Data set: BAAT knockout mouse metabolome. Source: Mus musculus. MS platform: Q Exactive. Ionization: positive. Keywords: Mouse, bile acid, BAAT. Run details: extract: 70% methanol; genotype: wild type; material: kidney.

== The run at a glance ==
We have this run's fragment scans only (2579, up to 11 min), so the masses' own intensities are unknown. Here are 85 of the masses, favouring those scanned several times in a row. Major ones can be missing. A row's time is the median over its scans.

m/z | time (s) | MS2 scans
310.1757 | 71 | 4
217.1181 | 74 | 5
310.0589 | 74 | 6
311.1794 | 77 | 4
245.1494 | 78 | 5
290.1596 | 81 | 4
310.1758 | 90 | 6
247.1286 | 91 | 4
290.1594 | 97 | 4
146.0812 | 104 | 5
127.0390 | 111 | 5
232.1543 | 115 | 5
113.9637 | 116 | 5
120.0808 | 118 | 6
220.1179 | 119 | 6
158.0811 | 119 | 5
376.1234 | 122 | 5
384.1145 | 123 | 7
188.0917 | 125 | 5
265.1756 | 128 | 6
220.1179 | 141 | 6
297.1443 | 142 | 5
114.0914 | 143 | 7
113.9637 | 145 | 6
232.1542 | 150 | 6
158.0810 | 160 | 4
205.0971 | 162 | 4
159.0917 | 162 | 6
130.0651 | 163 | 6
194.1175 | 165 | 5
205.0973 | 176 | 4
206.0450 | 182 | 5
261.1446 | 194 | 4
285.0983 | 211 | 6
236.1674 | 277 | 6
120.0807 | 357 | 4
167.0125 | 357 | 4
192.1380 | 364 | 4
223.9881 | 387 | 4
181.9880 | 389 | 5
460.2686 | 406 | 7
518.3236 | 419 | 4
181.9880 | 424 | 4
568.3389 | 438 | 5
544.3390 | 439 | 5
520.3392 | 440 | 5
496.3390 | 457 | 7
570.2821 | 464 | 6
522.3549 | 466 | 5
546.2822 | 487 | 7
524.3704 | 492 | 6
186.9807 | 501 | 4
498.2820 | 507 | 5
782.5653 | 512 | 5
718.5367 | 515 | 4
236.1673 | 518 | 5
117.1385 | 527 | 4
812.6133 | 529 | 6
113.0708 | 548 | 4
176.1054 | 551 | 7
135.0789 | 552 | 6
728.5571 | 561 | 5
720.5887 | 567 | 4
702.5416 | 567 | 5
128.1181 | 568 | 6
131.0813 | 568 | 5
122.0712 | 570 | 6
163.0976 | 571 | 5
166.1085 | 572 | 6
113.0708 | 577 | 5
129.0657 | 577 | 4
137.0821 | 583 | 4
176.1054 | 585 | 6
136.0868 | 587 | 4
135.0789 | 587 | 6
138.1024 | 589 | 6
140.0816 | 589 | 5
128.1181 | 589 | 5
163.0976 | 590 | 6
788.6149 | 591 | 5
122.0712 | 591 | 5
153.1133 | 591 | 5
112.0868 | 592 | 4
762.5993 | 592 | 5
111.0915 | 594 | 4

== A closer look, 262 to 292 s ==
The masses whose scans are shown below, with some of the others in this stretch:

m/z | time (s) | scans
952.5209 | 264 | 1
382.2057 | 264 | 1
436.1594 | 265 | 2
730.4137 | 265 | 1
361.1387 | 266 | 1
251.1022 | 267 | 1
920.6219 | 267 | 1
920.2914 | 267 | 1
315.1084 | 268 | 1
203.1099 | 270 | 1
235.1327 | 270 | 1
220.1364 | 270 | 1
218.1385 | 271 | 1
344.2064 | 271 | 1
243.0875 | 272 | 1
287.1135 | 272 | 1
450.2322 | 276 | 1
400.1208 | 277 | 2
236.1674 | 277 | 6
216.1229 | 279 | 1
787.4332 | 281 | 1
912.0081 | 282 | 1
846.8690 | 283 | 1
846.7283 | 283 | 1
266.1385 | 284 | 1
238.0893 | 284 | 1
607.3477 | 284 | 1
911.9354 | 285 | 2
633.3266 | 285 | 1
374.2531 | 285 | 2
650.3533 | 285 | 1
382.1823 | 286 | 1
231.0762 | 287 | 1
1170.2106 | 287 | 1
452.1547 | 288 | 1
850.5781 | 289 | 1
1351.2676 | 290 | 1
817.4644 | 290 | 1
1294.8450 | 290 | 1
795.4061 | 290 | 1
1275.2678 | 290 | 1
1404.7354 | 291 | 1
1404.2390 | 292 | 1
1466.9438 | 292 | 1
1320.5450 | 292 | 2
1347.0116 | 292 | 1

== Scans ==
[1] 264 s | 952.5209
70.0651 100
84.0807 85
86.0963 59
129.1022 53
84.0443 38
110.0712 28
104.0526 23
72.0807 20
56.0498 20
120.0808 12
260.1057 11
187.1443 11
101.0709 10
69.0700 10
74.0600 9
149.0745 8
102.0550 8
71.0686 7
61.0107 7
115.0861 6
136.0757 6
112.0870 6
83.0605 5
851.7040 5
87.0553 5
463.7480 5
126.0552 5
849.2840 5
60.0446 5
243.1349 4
Low-mass fragments fit 136.0757 C8H10NO+, 129.1022 C6H13N2O+, 120.0808 C8H10N+, 115.0861 C5H11N2O+, 112.0870 C5H10N3+, 110.0712 C5H8N3+, 102.0550 C4H8NO2+, 101.0709 C4H9N2O+, 86.0963 C5H12N+, 84.0807 C5H10N+, 84.0443 C4H6NO+, 83.0605 C4H7N2+, 74.0600 C3H8NO+, 72.0807 C4H10N+, 70.0651 C4H8N+, 69.0700 C5H9+, 56.0498 C3H6N+.

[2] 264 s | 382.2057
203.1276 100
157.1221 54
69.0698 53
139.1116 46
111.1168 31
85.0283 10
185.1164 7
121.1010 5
Likely formula C16H28O9 ([M+NH4]+, ion C16H32NO9+).
Peak assignments:
203.1276 = C10H19O4+
185.1164 = C10H17O3+
157.1221 = C9H17O2+
139.1116 = C9H15O+
121.1010 = C9H13+
111.1168 = C8H15+
85.0283 = C4H5O2+
69.0698 = C5H9+

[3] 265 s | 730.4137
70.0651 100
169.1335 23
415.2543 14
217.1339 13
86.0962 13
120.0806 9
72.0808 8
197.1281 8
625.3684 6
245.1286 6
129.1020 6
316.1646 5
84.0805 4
Likely formula C36H55N7O9 ([M+H]+, ion C36H56N7O9+). Class: Polypeptides.
Peak assignments:
625.3684 = C33H49N6O6+
415.2543 = C19H35N4O6+
316.1646 = C17H22N3O3+
245.1286 = C14H17N2O2+
217.1339 = C13H17N2O+
197.1281 = C10H17N2O2+
169.1335 = C9H17N2O+
129.1020 = C6H13N2O+
120.0806 = C8H10N+
86.0962 = C5H12N+
84.0805 = C5H10N+
72.0808 = C4H10N+
70.0651 = C4H8N+

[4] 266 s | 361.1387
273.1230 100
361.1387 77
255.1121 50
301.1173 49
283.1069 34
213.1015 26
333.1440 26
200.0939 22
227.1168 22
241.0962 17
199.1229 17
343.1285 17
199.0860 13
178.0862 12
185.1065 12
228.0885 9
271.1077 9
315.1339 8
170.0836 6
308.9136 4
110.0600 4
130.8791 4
Likely formula C18H20N2O6 ([M+H]+, ion C18H21N2O6+).
Possible structures for C18H20N2O6 [M+H]+ (probability):
CC1=C(CCC(=O)O)C(=Cc2[nH]c(C=O)c(C)c2CCC(=O)O)NC1=O (in silico): 0.09
Cc1c(-c2[nH]c(C=O)c(CCC(=O)O)c2C)[nH]c(C=O)c1CCC(=O)O (in silico): 0.03
Cc1c(C=O)[nH]c(-c2[nH]c(C=O)c(C)c2CCC(=O)O)c1CCC(=O)O (in silico): 0.03
other: 0.85
Peak assignments:
361.1387 = C18H21N2O6+ precursor
343.1285 = C18H19N2O5+ loss of H2O
333.1440 = C17H21N2O5+ loss of CO
315.1339 = C17H19N2O4+ loss of CH2O2
301.1173 = C16H17N2O4+ loss of C2H4O2
283.1069 = C16H15N2O3+ loss of C2H6O3
273.1230 = C15H17N2O3+ loss of C3H4O3
271.1077 = C15H15N2O3+ loss of C3H6O3
255.1121 = C15H15N2O2+
241.0962 = C14H13N2O2+
227.1168 = C14H15N2O+
213.1015 = C13H13N2O+
200.0939 = C12H12N2O+•
199.1229 = C13H15N2+
199.0860 = C12H11N2O+
185.1065 = C12H13N2+
178.0862 = C10H12NO2+
110.0600 = C6H8NO+

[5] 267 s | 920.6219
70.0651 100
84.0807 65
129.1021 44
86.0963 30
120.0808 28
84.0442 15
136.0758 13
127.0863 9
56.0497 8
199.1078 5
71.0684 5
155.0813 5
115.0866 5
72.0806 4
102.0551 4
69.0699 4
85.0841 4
Low-mass fragments fit 136.0758 C8H10NO+, 129.1021 C6H13N2O+, 127.0863 C6H11N2O+, 120.0808 C8H10N+, 86.0963 C5H12N+, 84.0807 C5H10N+, 84.0442 C4H6NO+, 70.0651 C4H8N+, 56.0497 C3H6N+.

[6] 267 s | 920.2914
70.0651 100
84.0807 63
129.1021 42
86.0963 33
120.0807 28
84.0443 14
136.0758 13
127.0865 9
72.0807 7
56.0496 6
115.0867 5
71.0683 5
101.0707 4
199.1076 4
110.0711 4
Low-mass fragments fit 136.0758 C8H10NO+, 129.1021 C6H13N2O+, 127.0865 C6H11N2O+, 120.0807 C8H10N+, 86.0963 C5H12N+, 84.0807 C5H10N+, 84.0443 C4H6NO+, 72.0807 C4H10N+, 70.0651 C4H8N+, 56.0496 C3H6N+.

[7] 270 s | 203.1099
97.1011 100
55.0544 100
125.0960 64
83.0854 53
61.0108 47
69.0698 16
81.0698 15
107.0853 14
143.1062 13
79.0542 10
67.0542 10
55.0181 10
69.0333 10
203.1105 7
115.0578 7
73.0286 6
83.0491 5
Ion formula C10H19O2S+; adduct and structure open.
Peak assignments:
203.1105 = C10H19O2S+ precursor
143.1062 = C8H15O2+ loss of C2H4S
125.0960 = C8H13O+ loss of C2H6OS
115.0578 = C6H11S+ loss of C4H8O2
107.0853 = C8H11+
97.1011 = C7H13+
83.0854 = C6H11+
83.0491 = C5H7O+
81.0698 = C6H9+
79.0542 = C6H7+
73.0286 = C3H5O2+
69.0698 = C5H9+
69.0333 = C4H5O+
67.0542 = C5H7+
61.0108 = C2H5S+
55.0544 = C4H7+
55.0181 = C3H3O+

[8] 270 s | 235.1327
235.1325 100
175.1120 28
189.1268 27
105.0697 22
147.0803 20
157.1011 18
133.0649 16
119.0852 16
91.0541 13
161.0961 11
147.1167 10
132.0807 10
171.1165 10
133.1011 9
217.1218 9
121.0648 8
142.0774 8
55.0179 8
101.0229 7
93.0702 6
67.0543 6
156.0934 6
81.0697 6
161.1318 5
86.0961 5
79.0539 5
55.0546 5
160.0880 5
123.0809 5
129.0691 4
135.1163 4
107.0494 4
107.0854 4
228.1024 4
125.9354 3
Losses from the precursor: H2O to 217.1218, CH2O2 to 189.1268, C2H4O2 to 175.1120, CH2O2 + H2O to 171.1165. Low-mass fragments fit 171.1165 C13H15+, 161.1318 C12H17+, 157.1011 C12H13+, 147.1167 C11H15+, 135.1163 C10H15+, 133.1011 C10H13+, 129.0691 C10H9+, 123.0809 C8H11O+, 121.0648 C8H9O+, 119.0852 C9H11+, 107.0854 C8H11+, 107.0494 C7H7O+, 105.0697 C8H9+, 101.0229 C4H5O3+, 93.0702 C7H9+, 91.0541 C7H7+, 86.0961 C5H12N+, 81.0697 C6H9+, 79.0539 C6H7+, 67.0543 C5H7+, 55.0546 C4H7+, 55.0179 C3H3O+.

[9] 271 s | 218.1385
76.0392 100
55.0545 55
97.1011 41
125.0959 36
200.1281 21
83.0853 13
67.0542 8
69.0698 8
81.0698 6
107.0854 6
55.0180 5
Ion formula C10H20NO4+; adduct and structure open. Class: Carboxylic acids and derivatives.
Peak assignments:
200.1281 = C10H18NO3+ loss of H2O
125.0959 = C8H13O+ loss of C2H7NO3
107.0854 = C8H11+
97.1011 = C7H13+
83.0853 = C6H11+
81.0698 = C6H9+
76.0392 = C2H6NO2+
69.0698 = C5H9+
67.0542 = C5H7+
55.0545 = C4H7+
55.0180 = C3H3O+

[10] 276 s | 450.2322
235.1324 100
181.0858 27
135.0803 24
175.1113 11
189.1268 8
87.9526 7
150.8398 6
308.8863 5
Best ion formula, uncertain: C20H36NO10+.
Possible structures for C20H32O10 [M+NH4]+ (probability):
COC1=C(OC)C(O)C(CC=C(C)COC2OC(CO)C(O)C(O)C2O)C(C)C1=O: 0.16
other: 0.84
Peak assignments:
235.1324 = C14H19O3+
189.1268 = C13H17O+
181.0858 = C10H13O3+
175.1113 = C12H15O+
135.0803 = C9H11O+

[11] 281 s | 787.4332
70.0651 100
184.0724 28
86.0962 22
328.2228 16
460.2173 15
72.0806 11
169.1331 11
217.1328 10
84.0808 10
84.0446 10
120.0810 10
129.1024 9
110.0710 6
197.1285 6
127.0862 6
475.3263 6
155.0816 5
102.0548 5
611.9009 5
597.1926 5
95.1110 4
Likely formula C38H58N8O10 ([M+H]+, ion C38H59N8O10+). Class: Polypeptides.
Peak assignments:
217.1328 = C13H17N2O+
197.1285 = C10H17N2O2+
169.1331 = C9H17N2O+
155.0816 = C7H11N2O2+
129.1024 = C6H13N2O+
127.0862 = C6H11N2O+
120.0810 = C8H10N+
110.0710 = C5H8N3+
102.0548 = C4H8NO2+
86.0962 = C5H12N+
84.0808 = C5H10N+
84.0446 = C4H6NO+
72.0806 = C4H10N+
70.0651 = C4H8N+

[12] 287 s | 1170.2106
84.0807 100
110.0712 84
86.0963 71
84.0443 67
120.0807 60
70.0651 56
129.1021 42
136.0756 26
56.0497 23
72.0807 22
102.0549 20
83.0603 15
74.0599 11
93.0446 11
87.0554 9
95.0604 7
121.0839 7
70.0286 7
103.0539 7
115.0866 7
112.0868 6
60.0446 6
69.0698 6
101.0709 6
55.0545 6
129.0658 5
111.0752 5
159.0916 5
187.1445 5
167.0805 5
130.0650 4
Low-mass fragments fit 136.0756 C8H10NO+, 129.1021 C6H13N2O+, 129.0658 C5H9N2O2+, 120.0807 C8H10N+, 115.0866 C5H11N2O+, 112.0868 C5H10N3+, 110.0712 C5H8N3+, 103.0539 C8H7+, 102.0549 C4H8NO2+, 101.0709 C4H9N2O+, 95.0604 C5H7N2+, 93.0446 C5H5N2+, 87.0554 C3H7N2O+, 86.0963 C5H12N+, 84.0807 C5H10N+, 84.0443 C4H6NO+, 83.0603 C4H7N2+, 74.0599 C3H8NO+, 72.0807 C4H10N+, 70.0651 C4H8N+, 70.0286 C3H4NO+, 69.0698 C5H9+, 60.0446 C2H6NO+, 56.0497 C3H6N+, 55.0545 C4H7+.

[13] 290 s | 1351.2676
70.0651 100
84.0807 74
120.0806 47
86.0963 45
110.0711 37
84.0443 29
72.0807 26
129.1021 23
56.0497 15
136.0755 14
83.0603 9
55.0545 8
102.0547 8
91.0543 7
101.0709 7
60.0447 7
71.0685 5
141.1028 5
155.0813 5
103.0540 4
Low-mass fragments fit 136.0755 C8H10NO+, 129.1021 C6H13N2O+, 120.0806 C8H10N+, 110.0711 C5H8N3+, 102.0547 C4H8NO2+, 101.0709 C4H9N2O+, 91.0543 C7H7+, 86.0963 C5H12N+, 84.0807 C5H10N+, 84.0443 C4H6NO+, 83.0603 C4H7N2+, 72.0807 C4H10N+, 70.0651 C4H8N+, 60.0447 C2H6NO+, 56.0497 C3H6N+, 55.0545 C4H7+.

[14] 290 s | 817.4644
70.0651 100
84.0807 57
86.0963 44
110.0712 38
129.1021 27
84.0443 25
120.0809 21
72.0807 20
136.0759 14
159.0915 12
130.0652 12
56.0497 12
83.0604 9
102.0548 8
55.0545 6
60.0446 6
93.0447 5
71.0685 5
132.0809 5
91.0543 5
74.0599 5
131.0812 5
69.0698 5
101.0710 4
Low-mass fragments fit 159.0915 C10H11N2+, 136.0759 C8H10NO+, 130.0652 C9H8N+, 129.1021 C6H13N2O+, 120.0809 C8H10N+, 110.0712 C5H8N3+, 102.0548 C4H8NO2+, 93.0447 C5H5N2+, 86.0963 C5H12N+, 84.0807 C5H10N+, 84.0443 C4H6NO+, 83.0604 C4H7N2+, 72.0807 C4H10N+, 70.0651 C4H8N+, 60.0446 C2H6NO+, 56.0497 C3H6N+, 55.0545 C4H7+.

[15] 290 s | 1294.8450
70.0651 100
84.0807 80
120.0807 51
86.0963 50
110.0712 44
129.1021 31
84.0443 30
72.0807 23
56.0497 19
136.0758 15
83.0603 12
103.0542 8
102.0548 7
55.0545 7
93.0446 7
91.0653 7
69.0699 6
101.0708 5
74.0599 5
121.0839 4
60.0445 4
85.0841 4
Low-mass fragments fit 136.0758 C8H10NO+, 129.1021 C6H13N2O+, 120.0807 C8H10N+, 110.0712 C5H8N3+, 103.0542 C8H7+, 102.0548 C4H8NO2+, 101.0708 C4H9N2O+, 93.0446 C5H5N2+, 86.0963 C5H12N+, 84.0807 C5H10N+, 84.0443 C4H6NO+, 83.0603 C4H7N2+, 72.0807 C4H10N+, 70.0651 C4H8N+, 69.0699 C5H9+, 56.0497 C3H6N+, 55.0545 C4H7+.

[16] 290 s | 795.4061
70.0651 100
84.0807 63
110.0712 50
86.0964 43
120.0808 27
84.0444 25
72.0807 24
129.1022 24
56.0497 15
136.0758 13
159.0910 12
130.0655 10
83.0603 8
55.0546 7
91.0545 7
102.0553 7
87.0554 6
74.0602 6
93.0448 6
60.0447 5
Low-mass fragments fit 159.0910 C10H11N2+, 136.0758 C8H10NO+, 130.0655 C9H8N+, 129.1022 C6H13N2O+, 120.0808 C8H10N+, 110.0712 C5H8N3+, 102.0553 C4H8NO2+, 93.0448 C5H5N2+, 91.0545 C7H7+, 87.0554 C3H7N2O+, 86.0964 C5H12N+, 84.0807 C5H10N+, 84.0444 C4H6NO+, 83.0603 C4H7N2+, 74.0602 C3H8NO+, 72.0807 C4H10N+, 70.0651 C4H8N+, 60.0447 C2H6NO+, 56.0497 C3H6N+, 55.0546 C4H7+.

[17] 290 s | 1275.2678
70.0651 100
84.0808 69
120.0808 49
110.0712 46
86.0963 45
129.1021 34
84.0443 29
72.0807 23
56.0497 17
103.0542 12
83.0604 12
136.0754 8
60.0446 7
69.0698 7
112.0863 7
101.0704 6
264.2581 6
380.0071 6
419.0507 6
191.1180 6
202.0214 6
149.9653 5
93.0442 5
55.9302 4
Low-mass fragments fit 136.0754 C8H10NO+, 129.1021 C6H13N2O+, 120.0808 C8H10N+, 112.0863 C5H10N3+, 110.0712 C5H8N3+, 103.0542 C8H7+, 101.0704 C4H9N2O+, 93.0442 C5H5N2+, 86.0963 C5H12N+, 84.0808 C5H10N+, 84.0443 C4H6NO+, 83.0604 C4H7N2+, 72.0807 C4H10N+, 70.0651 C4H8N+, 69.0698 C5H9+, 60.0446 C2H6NO+, 56.0497 C3H6N+.

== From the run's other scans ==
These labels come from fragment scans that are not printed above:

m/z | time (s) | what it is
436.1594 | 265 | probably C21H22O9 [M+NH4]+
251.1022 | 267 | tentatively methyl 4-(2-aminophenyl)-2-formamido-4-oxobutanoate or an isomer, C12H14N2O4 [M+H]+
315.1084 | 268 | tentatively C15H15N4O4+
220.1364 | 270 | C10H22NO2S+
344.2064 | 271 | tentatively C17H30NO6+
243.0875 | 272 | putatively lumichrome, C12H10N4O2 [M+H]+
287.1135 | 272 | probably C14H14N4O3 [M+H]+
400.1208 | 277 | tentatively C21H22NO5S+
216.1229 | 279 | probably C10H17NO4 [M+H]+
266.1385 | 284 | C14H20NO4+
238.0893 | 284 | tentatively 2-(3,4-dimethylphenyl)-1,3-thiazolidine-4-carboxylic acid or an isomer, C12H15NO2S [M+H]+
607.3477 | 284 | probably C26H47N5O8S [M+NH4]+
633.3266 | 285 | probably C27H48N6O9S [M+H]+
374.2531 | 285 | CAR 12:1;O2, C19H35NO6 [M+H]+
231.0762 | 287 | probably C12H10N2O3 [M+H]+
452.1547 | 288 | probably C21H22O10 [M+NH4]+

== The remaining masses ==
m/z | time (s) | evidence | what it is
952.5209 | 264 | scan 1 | not assigned
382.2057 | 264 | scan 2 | probably C16H28O9 [M+NH4]+
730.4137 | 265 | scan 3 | probably C36H55N7O9 [M+H]+
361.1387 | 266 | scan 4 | probably C18H20N2O6 [M+H]+
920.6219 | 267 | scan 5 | not assigned
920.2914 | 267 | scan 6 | not assigned
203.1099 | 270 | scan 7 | C10H19O2S+
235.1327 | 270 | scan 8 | not assigned
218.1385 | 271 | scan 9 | C10H20NO4+
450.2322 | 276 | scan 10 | tentatively C20H36NO10+
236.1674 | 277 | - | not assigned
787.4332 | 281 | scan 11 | probably C38H58N8O10 [M+H]+
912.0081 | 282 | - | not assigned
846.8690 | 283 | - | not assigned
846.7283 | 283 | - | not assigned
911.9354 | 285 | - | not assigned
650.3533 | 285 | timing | probably [M+NH4]+ of the molecule that gives 633.3266 (C27H48N6O9S)
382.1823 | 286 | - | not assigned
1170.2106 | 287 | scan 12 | not assigned
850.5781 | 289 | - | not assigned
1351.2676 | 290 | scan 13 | not assigned
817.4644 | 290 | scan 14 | not assigned
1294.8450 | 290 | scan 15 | not assigned
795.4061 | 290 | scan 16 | not assigned
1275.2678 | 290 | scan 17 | not assigned
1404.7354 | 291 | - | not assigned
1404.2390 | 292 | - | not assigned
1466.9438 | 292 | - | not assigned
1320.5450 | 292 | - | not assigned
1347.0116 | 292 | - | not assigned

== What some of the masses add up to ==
- At 285 s, 2 masses probably come from one molecule, C27H48N6O9S: 633.3266 [M+H]+ and 650.3533 [M+NH4]+.